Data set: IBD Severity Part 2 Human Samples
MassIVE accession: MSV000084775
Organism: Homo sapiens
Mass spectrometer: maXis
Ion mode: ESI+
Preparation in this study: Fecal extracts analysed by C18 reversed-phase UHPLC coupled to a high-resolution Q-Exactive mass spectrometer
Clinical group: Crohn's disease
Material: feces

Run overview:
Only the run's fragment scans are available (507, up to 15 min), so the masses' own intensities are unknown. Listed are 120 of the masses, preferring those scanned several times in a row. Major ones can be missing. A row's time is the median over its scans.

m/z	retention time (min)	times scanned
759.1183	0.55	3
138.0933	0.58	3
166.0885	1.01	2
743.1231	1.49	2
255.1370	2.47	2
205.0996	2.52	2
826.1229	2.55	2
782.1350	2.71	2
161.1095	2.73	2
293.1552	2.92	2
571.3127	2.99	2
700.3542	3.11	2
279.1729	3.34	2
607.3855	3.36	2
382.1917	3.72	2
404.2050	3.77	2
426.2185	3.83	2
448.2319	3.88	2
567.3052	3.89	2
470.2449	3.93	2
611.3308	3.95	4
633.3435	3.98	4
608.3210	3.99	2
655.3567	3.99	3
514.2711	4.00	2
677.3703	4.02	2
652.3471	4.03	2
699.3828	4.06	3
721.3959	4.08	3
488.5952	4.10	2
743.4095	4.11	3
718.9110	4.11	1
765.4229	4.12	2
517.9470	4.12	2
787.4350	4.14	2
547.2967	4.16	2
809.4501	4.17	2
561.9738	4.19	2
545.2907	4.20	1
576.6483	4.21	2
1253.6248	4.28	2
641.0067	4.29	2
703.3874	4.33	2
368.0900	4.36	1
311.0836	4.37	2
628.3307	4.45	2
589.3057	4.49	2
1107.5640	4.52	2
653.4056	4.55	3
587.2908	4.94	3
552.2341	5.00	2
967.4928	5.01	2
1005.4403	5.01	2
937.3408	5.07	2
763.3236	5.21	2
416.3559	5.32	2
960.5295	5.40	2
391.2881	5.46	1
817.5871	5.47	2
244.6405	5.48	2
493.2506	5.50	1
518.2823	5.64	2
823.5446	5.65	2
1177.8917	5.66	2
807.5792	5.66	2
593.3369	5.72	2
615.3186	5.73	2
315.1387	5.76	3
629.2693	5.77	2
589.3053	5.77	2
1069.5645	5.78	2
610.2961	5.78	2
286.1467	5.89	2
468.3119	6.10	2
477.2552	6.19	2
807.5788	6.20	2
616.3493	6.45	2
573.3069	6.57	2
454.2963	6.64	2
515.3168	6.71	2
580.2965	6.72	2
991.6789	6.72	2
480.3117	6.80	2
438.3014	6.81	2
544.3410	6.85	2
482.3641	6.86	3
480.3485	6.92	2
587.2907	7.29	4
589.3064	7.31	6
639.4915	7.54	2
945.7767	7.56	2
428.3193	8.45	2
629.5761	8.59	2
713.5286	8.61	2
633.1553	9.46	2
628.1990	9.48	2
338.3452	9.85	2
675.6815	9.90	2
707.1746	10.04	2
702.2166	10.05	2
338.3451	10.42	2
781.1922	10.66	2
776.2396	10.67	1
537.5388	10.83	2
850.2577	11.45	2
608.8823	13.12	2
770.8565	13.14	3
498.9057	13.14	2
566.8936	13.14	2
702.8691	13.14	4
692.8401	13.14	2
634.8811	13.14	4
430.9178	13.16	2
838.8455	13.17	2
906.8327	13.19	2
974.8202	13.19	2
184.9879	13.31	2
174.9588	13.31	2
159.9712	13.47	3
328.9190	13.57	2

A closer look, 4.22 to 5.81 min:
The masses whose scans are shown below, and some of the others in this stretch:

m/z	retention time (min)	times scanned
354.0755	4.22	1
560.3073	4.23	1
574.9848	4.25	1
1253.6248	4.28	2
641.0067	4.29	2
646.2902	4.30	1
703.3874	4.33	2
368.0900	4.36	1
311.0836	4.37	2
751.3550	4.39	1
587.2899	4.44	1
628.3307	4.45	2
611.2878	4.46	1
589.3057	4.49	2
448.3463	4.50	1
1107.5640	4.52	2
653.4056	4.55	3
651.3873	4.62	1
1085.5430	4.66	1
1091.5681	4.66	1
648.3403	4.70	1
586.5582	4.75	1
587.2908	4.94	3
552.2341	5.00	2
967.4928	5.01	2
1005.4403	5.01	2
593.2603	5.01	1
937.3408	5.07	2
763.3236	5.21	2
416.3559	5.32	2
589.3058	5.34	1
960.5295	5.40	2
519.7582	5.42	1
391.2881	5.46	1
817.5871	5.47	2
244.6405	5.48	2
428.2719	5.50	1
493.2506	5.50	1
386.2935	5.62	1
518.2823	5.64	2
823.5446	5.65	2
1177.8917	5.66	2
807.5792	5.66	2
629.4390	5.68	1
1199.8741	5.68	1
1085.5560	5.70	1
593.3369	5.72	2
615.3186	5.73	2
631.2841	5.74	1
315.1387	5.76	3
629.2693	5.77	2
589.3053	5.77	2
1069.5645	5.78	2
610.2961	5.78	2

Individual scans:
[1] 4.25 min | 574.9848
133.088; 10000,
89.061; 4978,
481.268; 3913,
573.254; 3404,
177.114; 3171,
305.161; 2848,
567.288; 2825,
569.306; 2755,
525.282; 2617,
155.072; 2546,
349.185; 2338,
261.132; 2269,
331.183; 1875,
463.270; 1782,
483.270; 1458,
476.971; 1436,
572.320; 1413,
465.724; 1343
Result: Fragments with one fitting formula: 155.072 C8H11O3+, 133.088 C6H13O3+, 89.061 C4H9O2+. Possible markers: 133.088 (polyethylene glycol unit), 89.061 (polyethylene glycol unit).

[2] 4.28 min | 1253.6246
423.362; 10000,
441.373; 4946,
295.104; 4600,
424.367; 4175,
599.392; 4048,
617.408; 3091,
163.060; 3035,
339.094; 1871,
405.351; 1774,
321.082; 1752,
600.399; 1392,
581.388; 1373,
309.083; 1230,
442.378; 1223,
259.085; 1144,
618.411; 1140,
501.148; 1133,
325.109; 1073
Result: Likely formula C59H96O28 ([M+H]+, ion C59H97O28+).

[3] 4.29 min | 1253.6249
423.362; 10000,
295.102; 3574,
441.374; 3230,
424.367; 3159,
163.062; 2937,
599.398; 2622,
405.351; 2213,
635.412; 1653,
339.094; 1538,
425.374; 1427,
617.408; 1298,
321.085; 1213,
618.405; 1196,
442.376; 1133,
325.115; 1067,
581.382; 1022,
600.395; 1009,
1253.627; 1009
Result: Likely formula C59H96O28 ([M+H]+, ion C59H97O28+).

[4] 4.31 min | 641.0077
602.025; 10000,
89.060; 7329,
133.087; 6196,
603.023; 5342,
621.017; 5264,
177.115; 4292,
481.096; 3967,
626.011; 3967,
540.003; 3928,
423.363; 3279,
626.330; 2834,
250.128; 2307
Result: Fragments with one fitting formula: 133.087 C6H13O3+, 89.060 C4H9O2+. Possible markers: 133.087 (polyethylene glycol unit), 89.060 (polyethylene glycol unit).

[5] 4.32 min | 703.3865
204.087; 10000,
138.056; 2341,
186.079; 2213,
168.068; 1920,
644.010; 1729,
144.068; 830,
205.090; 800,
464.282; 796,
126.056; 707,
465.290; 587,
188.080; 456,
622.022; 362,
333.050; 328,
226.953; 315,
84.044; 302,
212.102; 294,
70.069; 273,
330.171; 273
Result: [M+H]+ of C34H58N2O11S; a weak lead is CC(=O)NC1C(OC2CCC3(C)C(C2)CC(O)C2C3CCC3(C)C(C(C)CCC(=O)NCCS(=O)(=O)O)CCC23)OC(CO)C(O)C1O or something close to it. Class: Steroids and steroid derivatives.
Fragment ions: 186.079 = C11H10N2O+•; 168.068 = C8H10NO3+; 138.056 = C7H8NO2+; 126.056 = C6H8NO2+
Ranked candidates for C34H58N2O11S [M+H]+: CC(=O)NC1C(OC2CCC3(C)C(C2)CC(O)C2C3CCC3(C)C(C(C)CCC(=O)NCCS(=O)(=O)O)CCC23)OC(CO)C(O)C1O 36%; CC(=O)NC1C(OC2CCC3(C)C(CCC4C3CC(O)C3(C)C(C(C)CCC(=O)NCCS(=O)(=O)O)CCC43)C2)OC(CO)C(O)C1O 10%; CC(=O)NC1C(OC2CC3CC(O)CCC3(C)C3CCC4(C)C(C(C)CCC(=O)NCCS(=O)(=O)O)CCC4C23)OC(CO)C(O)C1O (in silico) 5%; other 49%

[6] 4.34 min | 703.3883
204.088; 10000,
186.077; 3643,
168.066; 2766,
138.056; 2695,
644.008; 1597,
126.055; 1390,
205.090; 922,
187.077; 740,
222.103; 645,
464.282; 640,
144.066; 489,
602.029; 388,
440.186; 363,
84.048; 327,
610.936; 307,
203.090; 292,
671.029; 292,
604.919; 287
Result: [M+H]+ of C34H58N2O11S; a weak lead is CC(=O)NC1C(OC2CCC3(C)C(C2)CC(O)C2C3CCC3(C)C(C(C)CCC(=O)NCCS(=O)(=O)O)CCC23)OC(CO)C(O)C1O or something close to it. Class: Steroids and steroid derivatives.
Fragment ions: 204.088 = C8H14NO5+; 187.077 = C12H11O2+; 186.077 = C8H12NO4+; 168.066 = C8H10NO3+; 144.066 = C6H10NO3+; 138.056 = C7H8NO2+; 126.055 = C6H8NO2+
Ranked candidates for C34H58N2O11S [M+H]+: CC(=O)NC1C(OC2CCC3(C)C(C2)CC(O)C2C3CCC3(C)C(C(C)CCC(=O)NCCS(=O)(=O)O)CCC23)OC(CO)C(O)C1O 36%; CC(=O)NC1C(OC2CCC3(C)C(CCC4C3CC(O)C3(C)C(C(C)CCC(=O)NCCS(=O)(=O)O)CCC43)C2)OC(CO)C(O)C1O 10%; CC(=O)NC1C(OC2CC3CC(O)CCC3(C)C3CCC4(C)C(C(C)CCC(=O)NCCS(=O)(=O)O)CCC4C23)OC(CO)C(O)C1O (in silico) 5%; other 49%

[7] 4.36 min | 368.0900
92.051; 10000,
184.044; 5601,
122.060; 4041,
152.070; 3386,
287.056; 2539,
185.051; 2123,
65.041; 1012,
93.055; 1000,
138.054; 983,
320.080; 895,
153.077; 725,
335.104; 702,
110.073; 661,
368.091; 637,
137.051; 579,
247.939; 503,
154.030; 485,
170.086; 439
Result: Level 2: Pantoprazole sulfide | C16H15F2N3O3S | [M+H]+ | COc1ccnc(CSc2nc3cc(OC(F)F)ccc3[nH]2)c1OC Regioisomers cannot be ruled out by MS2.
Fragment ions: 368.091 = precursor; 122.060 = C7H8NO+; 65.041 = C2H6FO+

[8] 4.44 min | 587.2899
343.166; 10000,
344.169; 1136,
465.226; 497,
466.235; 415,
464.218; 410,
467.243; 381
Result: Likely formula C33H38N4O6 ([M+H]+, ion C33H39N4O6+). Class: Tetrapyrroles and derivatives.
Fragment ions: 466.235 = C26H32N3O5+; 343.166 = C19H23N2O4+
Ranked candidates for C33H38N4O6 [M+H]+: C=CC1=C(C)C(Cc2[nH]c(C=C3N=C(CC4NC(=O)C(C)=C4C=C)C(C)=C3CCC(=O)O)c(CCC(=O)O)c2C)NC1=O (in silico) 13%; other 87%

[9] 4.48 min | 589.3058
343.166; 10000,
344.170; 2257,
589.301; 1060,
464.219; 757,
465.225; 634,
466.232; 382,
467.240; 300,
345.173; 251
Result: [M+H]+ of C33H40N4O6; best candidate, uncertain: C=CC1=C(C)C(CC2=NC(=Cc3[nH]c(CC4NC(=O)C(C)=C4CC)c(C)c3CCC(=O)O)C(CCC(=O)O)=C2C)NC1=O. Class: Tetrapyrroles and derivatives.
Fragment ions: 589.301 = precursor; 464.219 = C26H30N3O5+
Ranked candidates for C33H40N4O6 [M+H]+: C=CC1=C(C)C(CC2=NC(=Cc3[nH]c(CC4NC(=O)C(C)=C4CC)c(C)c3CCC(=O)O)C(CCC(=O)O)=C2C)NC1=O 55%; other 45%

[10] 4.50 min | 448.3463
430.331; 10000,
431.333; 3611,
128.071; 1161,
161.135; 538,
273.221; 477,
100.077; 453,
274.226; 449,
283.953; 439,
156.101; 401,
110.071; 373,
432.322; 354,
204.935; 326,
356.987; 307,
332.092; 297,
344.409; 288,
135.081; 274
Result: The ion is C27H46NO4+. This scan alone may not settle the call.

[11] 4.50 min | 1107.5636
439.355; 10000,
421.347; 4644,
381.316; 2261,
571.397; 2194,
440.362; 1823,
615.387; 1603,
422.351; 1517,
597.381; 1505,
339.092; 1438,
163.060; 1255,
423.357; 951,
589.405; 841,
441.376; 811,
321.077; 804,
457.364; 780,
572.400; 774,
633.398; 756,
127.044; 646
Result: Level 3: C53H86O24 | [M+H]+ | CC1(C)CC2C3=CCC4C5(C)CCC(OC6OC(C(=O)O)C(O)C(O)C6OC6OC(CO)C(O)C(O)C6O)C(C)(CO)C5CCC4(C)C3(C)CCC2(C)C(OC2OCC(O)C(OC3OC(CO)C(O)C(O)C3O)C2O)C1O or isomer.
Fragment ions: 421.347 = C30H45O+; 321.077 = C19H13O5+

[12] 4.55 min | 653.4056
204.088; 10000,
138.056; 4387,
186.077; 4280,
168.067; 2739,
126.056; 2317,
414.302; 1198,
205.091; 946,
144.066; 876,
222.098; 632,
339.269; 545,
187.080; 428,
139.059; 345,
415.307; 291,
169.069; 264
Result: [M+H]+ of C34H56N2O10; a weak lead is CC(=O)NC1C(OC2CCC3(C)C(C2)CC(O)C2C3CCC3(C)C(C(C)CCC(=O)NCC(=O)O)CCC23)OC(CO)C(O)C1O or something close to it. Class: Steroids and steroid derivatives.
Fragment ions: 414.302 = C26H40NO3+; 339.269 = C24H35O+; 222.098 = C8H16NO6+; 204.088 = C8H14NO5+; 186.077 = C8H12NO4+; 168.067 = C8H10NO3+; 144.066 = C6H10NO3+; 138.056 = C7H8NO2+; 126.056 = C6H8NO2+

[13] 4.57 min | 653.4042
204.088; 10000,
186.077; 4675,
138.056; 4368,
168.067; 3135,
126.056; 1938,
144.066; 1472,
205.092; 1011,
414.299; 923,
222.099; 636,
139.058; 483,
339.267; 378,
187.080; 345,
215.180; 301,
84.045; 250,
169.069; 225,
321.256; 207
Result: [M+H]+ of C34H56N2O10; a weak lead is CC(=O)NC1C(OC2CCC3(C)C(C2)CC(O)C2C3CCC3(C)C(C(C)CCC(=O)NCC(=O)O)CCC23)OC(CO)C(O)C1O or something close to it. Class: Steroids and steroid derivatives.
Fragment ions: 222.099 = C8H16NO6+; 204.088 = C8H14NO5+; 186.077 = C8H12NO4+; 168.067 = C8H10NO3+; 144.066 = C6H10NO3+; 138.056 = C7H8NO2+; 126.056 = C6H8NO2+

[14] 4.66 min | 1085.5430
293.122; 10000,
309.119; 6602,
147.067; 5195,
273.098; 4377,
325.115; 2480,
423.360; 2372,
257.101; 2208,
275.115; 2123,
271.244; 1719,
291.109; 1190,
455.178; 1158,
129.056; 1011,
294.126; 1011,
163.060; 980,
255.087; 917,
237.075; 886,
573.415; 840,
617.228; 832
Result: [M+H]+ of C50H84O25; probably Capsianoside ii, C=CC(C)(CCC=C(C)CCC=C(C)CCC=C(C)COC1OC(C)C(O)C(OC2OC(COC3OC(C)C(O)C(O)C3O)C(O)C(O)C2O)C1O)OC1OC(CO)C(O)C(O)C1OC1OC(CO)C(O)C(O)C1O or a near isomer.
Fragment ions: 455.178 = C18H31O13+; 325.115 = C12H21O10+; 309.119 = C12H21O9+; 291.109 = C12H19O8+; 275.115 = C12H19O7+; 273.098 = C12H17O7+; 271.244 = C20H31+; 255.087 = C12H15O6+; 163.060 = C6H11O5+; 147.067 = C6H11O4+; 129.056 = C6H9O3+

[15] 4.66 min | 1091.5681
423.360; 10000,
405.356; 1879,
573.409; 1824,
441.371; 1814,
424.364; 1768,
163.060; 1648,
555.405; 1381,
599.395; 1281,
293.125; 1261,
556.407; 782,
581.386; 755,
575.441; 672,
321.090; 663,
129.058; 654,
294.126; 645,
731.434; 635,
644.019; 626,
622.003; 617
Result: The ion is C53H87O23+.

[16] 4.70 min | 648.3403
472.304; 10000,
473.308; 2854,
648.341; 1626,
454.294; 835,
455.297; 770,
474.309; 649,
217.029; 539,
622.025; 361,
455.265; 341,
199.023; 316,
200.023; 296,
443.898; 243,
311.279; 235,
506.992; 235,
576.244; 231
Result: Likely formula C32H51NO11 ([M+Na]+, ion C32H51NNaO11+). Class: Steroids and steroid derivatives.
Ranked candidates for C32H51NO11 [M+Na]+: Glycochenodeoxycholic acid 3-glucuronide, CC(CCC(=O)NCC(=O)O)C1CCC2C3C(O)CC4CC(OC5OC(C(=O)O)C(O)C(O)C5O)CCC4(C)C3CCC12C 14%; CC(CCC(=O)NCC(=O)O)C1CCC2C3CCC4CC(OC5OC(C(=O)O)C(O)C(O)C5O)CCC4(C)C3CC(O)C12C (in silico) 10%; other 76%

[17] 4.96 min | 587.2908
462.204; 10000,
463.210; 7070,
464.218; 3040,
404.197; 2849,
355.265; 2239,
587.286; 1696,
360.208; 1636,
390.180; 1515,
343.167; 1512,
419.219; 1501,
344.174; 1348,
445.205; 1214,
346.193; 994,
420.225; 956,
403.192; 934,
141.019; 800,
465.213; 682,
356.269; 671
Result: Likely formula C33H38N4O6 ([M+H]+, ion C33H39N4O6+). Class: Tetrapyrroles and derivatives.
Fragment ions: 587.286 = precursor; 464.218 = C26H30N3O5+; 463.210 = C26H29N3O5+•; 462.204 = C26H28N3O5+; 445.205 = C28H29O5+; 419.219 = C22H31N2O6+; 390.180 = C20H26N2O6+•; 360.208 = C23H26N3O+; 346.193 = C22H24N3O+; 343.167 = C19H23N2O4+; 141.019 = C6H5O4+
Ranked candidates for C33H38N4O6 [M+H]+: C=CC1=C(C)C(=O)NC1=CC1=NC(=Cc2[nH]c(CC3NC(=O)C(CC)=C3C)c(C)c2CCC(=O)O)C(CCC(=O)O)=C1C (in silico) 12%; other 88%

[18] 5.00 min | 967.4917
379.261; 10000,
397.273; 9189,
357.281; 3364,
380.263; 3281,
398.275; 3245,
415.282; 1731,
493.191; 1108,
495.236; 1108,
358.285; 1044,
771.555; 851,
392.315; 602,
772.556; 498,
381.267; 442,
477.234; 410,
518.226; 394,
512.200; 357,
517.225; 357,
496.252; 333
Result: The ion is C48H80NaO14S2+. Class: Steroids and steroid derivatives.
Fragment ions: 415.282 = C24H40NaO4+; 397.273 = C24H38NaO3+; 379.261 = C24H36NaO2+

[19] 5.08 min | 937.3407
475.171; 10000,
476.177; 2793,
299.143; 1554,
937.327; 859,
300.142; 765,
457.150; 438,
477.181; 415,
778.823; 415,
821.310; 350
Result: [M+H]+ of C45H52N4O18; a weak lead is Bilirubin diglucuronide, C=CC1=C(C)C(=Cc2[nH]c(Cc3[nH]c(C=C4NC(=O)C(C)=C4C=C)c(C)c3CCC(=O)OC3OC(C(=O)O)C(O)C(O)C3O)c(CCC(=O)OC3OC(C(=O)O)C(O)C(O)C3O)c2C)NC1=O or something close to it. Class: Tetrapyrroles and derivatives.
Ranked candidates for C45H52N4O18 [M+H]+: Bilirubin diglucuronide, C=CC1=C(C)C(=Cc2[nH]c(Cc3[nH]c(C=C4NC(=O)C(C)=C4C=C)c(C)c3CCC(=O)OC3OC(C(=O)O)C(O)C(O)C3O)c(CCC(=O)OC3OC(C(=O)O)C(O)C(O)C3O)c2C)NC1=O 30%; C=CC1=C(C)C(OC(=O)C2OC(O)C(O)C(O)C2O)=NC1=Cc1[nH]c(Cc2[nH]c(C=C3N=C(OC(=O)C4OC(O)C(O)C(O)C4O)C(C=C)=C3C)c(C)c2CCC(=O)O)c(CCC(=O)O)c1C 4%; other 66%

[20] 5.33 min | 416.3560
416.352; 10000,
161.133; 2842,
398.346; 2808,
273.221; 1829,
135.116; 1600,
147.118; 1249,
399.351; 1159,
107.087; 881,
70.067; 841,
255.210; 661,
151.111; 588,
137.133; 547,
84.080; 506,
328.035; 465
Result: [M+H]+ of C27H45NO2, probably Tomatidine, CC1CCC2(NC1)OC1CC3C4CCC5CC(O)CCC5(C)C4CCC3(C)C1C2C. Class: Steroids and steroid derivatives.
Fragment ions: 416.352 = precursor; 398.346 = C27H44NO+; 161.133 = C12H17+; 147.118 = C11H15+; 137.133 = C10H17+; 107.087 = C8H11+; 84.080 = C5H10N+ tetrahydropyridinium (piperidine type); 70.067 = C4H8N+
Ranked candidates for C27H45NO2 [M+H]+: Tomatidine, CC1CCC2(NC1)OC1CC3C4CCC5CC(O)CCC5(C)C4CCC3(C)C1C2C 78%; CC1=C(CCC(C)CN)OC2CC3C4CCC5CC(O)CCC5(C)C4CCC3(C)C12 4%; other 18%

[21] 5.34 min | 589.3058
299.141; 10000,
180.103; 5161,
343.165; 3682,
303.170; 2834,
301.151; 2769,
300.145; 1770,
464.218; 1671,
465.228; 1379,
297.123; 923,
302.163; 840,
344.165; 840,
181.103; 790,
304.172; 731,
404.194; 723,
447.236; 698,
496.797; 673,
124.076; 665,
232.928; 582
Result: [M+H]+ of C33H40N4O6; a weak lead is C=CC1=C(C)C(Cc2[nH]c(Cc3[nH]c(C=C4NC(=O)C(C)=C4CC)c(C)c3CCC(=O)O)c(CCC(=O)O)c2C)NC1=O or something close to it. Class: Tetrapyrroles and derivatives.
Fragment ions: 465.228 = C28H33O6+; 303.170 = C12H23N4O5+; 302.163 = C14H24NO6+; 301.151 = C12H21N4O5+; 299.141 = C17H19N2O3+; 181.103 = C14H13+; 180.103 = C10H14NO2+; 124.076 = C7H10NO+

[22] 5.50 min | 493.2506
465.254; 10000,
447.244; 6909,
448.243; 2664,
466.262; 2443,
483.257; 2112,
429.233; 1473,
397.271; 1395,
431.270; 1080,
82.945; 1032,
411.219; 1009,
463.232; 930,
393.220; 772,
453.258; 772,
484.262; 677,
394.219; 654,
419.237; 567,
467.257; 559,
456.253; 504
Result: Losses from the precursor: CO to 465.254, CH2O2 to 447.244, CH2O2 + H2O to 429.233.

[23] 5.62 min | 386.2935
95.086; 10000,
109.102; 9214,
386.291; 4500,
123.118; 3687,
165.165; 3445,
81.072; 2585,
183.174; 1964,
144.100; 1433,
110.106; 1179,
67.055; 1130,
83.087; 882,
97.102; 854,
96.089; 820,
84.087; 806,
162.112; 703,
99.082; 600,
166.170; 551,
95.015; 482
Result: The ion is C21H40NO5+.
Fragment ions: 386.291 = precursor; 165.165 = C12H21+; 123.118 = C9H15+; 109.102 = C8H13+; 99.082 = C6H11O+; 97.102 = C7H13+; 95.086 = C7H11+; 83.087 = C6H11+; 81.072 = C6H9+; 67.055 = C5H7+

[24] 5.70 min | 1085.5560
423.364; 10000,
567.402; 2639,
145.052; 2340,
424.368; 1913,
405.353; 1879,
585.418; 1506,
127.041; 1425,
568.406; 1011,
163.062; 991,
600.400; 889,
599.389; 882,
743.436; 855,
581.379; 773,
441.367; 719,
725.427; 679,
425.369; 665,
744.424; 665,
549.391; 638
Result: Fragments with one fitting formula: 127.041 C6H7O3+.

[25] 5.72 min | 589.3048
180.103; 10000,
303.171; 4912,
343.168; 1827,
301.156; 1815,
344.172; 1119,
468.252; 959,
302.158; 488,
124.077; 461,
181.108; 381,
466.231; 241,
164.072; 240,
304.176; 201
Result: Likely formula C33H40N4O6 ([M+H]+, ion C33H41N4O6+). Class: Tetrapyrroles and derivatives.
Fragment ions: 468.252 = C26H34N3O5+; 344.172 = C14H24N4O6+•; 343.168 = C19H23N2O4+; 303.171 = C17H23N2O3+; 301.156 = C17H21N2O3+; 180.103 = C10H14NO2+; 124.077 = C7H10NO+
Ranked candidates for C33H40N4O6 [M+H]+: C=CC1=C(C)C(Cc2[nH]c(Cc3[nH]c(CC4NC(=O)C(C)=C4C=C)c(C)c3CCC(=O)O)c(CCC(=O)O)c2C)NC1=O 40%; C=CC1=C(C)C(Cc2[nH]c(Cc3[nH]c(CC4NC(=O)C(C=C)=C4C)c(C)c3CCC(=O)O)c(CCC(=O)O)c2C)NC1=O (in silico) 3%; other 57%

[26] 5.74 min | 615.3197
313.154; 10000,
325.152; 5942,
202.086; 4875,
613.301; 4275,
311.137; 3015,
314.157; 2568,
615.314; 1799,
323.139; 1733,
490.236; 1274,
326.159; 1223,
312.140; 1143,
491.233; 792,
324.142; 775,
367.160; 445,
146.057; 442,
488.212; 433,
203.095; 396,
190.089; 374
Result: Likely formula C33H44N4O6 ([M+Na]+, ion C33H44N4NaO6+).
Fragment ions: 615.314 = precursor; 488.212 = C29H30NO6+; 367.160 = C14H24N4NaO6+; 326.159 = C14H25NNaO6+; 202.086 = C10H13NNaO2+; 146.057 = C4H8N3O3+
Ranked candidates for C33H44N4O6 [M+Na]+: CCC1=C(C)C(Cc2[nH]c(Cc3[nH]c(CC4NC(=O)C(CC)=C4C)c(C)c3CCC(=O)O)c(CCC(=O)O)c2C)NC1=O 27%; Urobilinogen, CCC1=C(C)C(Cc2[nH]c(Cc3[nH]c(CC4NC(=O)C(C)=C4CC)c(C)c3CCC(=O)O)c(CCC(=O)O)c2C)NC1=O 26%; other 47%

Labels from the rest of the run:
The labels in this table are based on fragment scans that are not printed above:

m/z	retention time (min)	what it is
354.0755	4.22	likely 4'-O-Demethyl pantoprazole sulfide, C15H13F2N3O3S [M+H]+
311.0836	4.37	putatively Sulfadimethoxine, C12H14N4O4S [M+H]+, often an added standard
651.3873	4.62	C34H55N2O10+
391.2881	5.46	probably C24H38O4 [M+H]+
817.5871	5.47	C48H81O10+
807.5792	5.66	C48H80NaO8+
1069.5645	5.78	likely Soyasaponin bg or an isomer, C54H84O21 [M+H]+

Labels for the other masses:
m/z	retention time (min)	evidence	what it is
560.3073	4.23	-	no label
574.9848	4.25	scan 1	no label
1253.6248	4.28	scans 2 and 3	probably C59H96O28 [M+H]+
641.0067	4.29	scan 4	no label
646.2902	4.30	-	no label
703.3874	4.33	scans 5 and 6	tentatively CC(=O)NC1C(OC2CCC3(C)C(C2)CC(O)C2C3CCC3(C)C(C(C)CCC(=O)NCCS(=O)(=O)O)CCC23)OC(CO)C(O)C1O or an isomer, C34H58N2O11S [M+H]+
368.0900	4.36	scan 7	putatively Pantoprazole sulfide, C16H15F2N3O3S [M+H]+
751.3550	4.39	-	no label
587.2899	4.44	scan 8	probably C33H38N4O6 [M+H]+
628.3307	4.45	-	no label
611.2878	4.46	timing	probably [M+Na]+ of the molecule that gives 589.3057 (C33H40N4O6)
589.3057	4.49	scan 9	tentatively C=CC1=C(C)C(CC2=NC(=Cc3[nH]c(CC4NC(=O)C(C)=C4CC)c(C)c3CCC(=O)O)C(CCC(=O)O)=C2C)NC1=O, C33H40N4O6 [M+H]+
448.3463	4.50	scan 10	probably C27H46NO4+
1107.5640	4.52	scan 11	tentatively CC1(C)CC2C3=CCC4C5(C)CCC(OC6OC(C(=O)O)C(O)C(O)C6OC6OC(CO)C(O)C(O)C6O)C(C)(CO)C5CCC4(C)C3(C)CCC2(C)C(OC2OCC(O)C(OC3OC(CO)C(O)C(O)C3O)C2O)C1O or an isomer, C53H86O24 [M+H]+
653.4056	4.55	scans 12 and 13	tentatively CC(=O)NC1C(OC2CCC3(C)C(C2)CC(O)C2C3CCC3(C)C(C(C)CCC(=O)NCC(=O)O)CCC23)OC(CO)C(O)C1O or an isomer, C34H56N2O10 [M+H]+
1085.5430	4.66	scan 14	likely Capsianoside ii or an isomer, C50H84O25 [M+H]+
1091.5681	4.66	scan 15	probably C53H87O23+
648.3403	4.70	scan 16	probably C32H51NO11 [M+Na]+
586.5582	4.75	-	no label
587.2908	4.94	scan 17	probably C33H38N4O6 [M+H]+
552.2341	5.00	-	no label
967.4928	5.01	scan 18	C48H80NaO14S2+
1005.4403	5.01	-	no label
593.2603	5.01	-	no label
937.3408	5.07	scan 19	tentatively Bilirubin diglucuronide or an isomer, C45H52N4O18 [M+H]+
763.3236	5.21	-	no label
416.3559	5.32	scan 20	likely Tomatidine, C27H45NO2 [M+H]+
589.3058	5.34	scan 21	tentatively C=CC1=C(C)C(Cc2[nH]c(Cc3[nH]c(C=C4NC(=O)C(C)=C4CC)c(C)c3CCC(=O)O)c(CCC(=O)O)c2C)NC1=O or an isomer, C33H40N4O6 [M+H]+
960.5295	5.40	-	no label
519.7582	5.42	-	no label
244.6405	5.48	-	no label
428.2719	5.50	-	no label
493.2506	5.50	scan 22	no label
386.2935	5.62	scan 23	C21H40NO5+
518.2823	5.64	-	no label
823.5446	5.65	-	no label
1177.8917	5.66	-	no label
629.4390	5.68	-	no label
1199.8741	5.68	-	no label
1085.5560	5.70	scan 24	no label
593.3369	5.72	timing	probably [M+H]+ of the molecule that gives 615.3186 (C33H44N4O6)
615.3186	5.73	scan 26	probably C33H44N4O6 [M+Na]+
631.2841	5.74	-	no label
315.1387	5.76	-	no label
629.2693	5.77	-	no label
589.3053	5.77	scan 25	probably C33H40N4O6 [M+H]+
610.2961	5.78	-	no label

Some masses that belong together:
- At 4.49 min, 2 masses probably come from one molecule, tentatively C=CC1=C(C)C(CC2=NC(=Cc3[nH]c(CC4NC(=O)C(C)=C4CC)c(C)c3CCC(=O)O)C(CCC(=O)O)=C2C)NC1=O (C33H40N4O6): 589.3057 [M+H]+ and 611.2878 [M+Na]+.
- At 5.73 min, 2 masses probably come from one molecule, C33H44N4O6: 615.3186 [M+Na]+ and 593.3369 [M+H]+.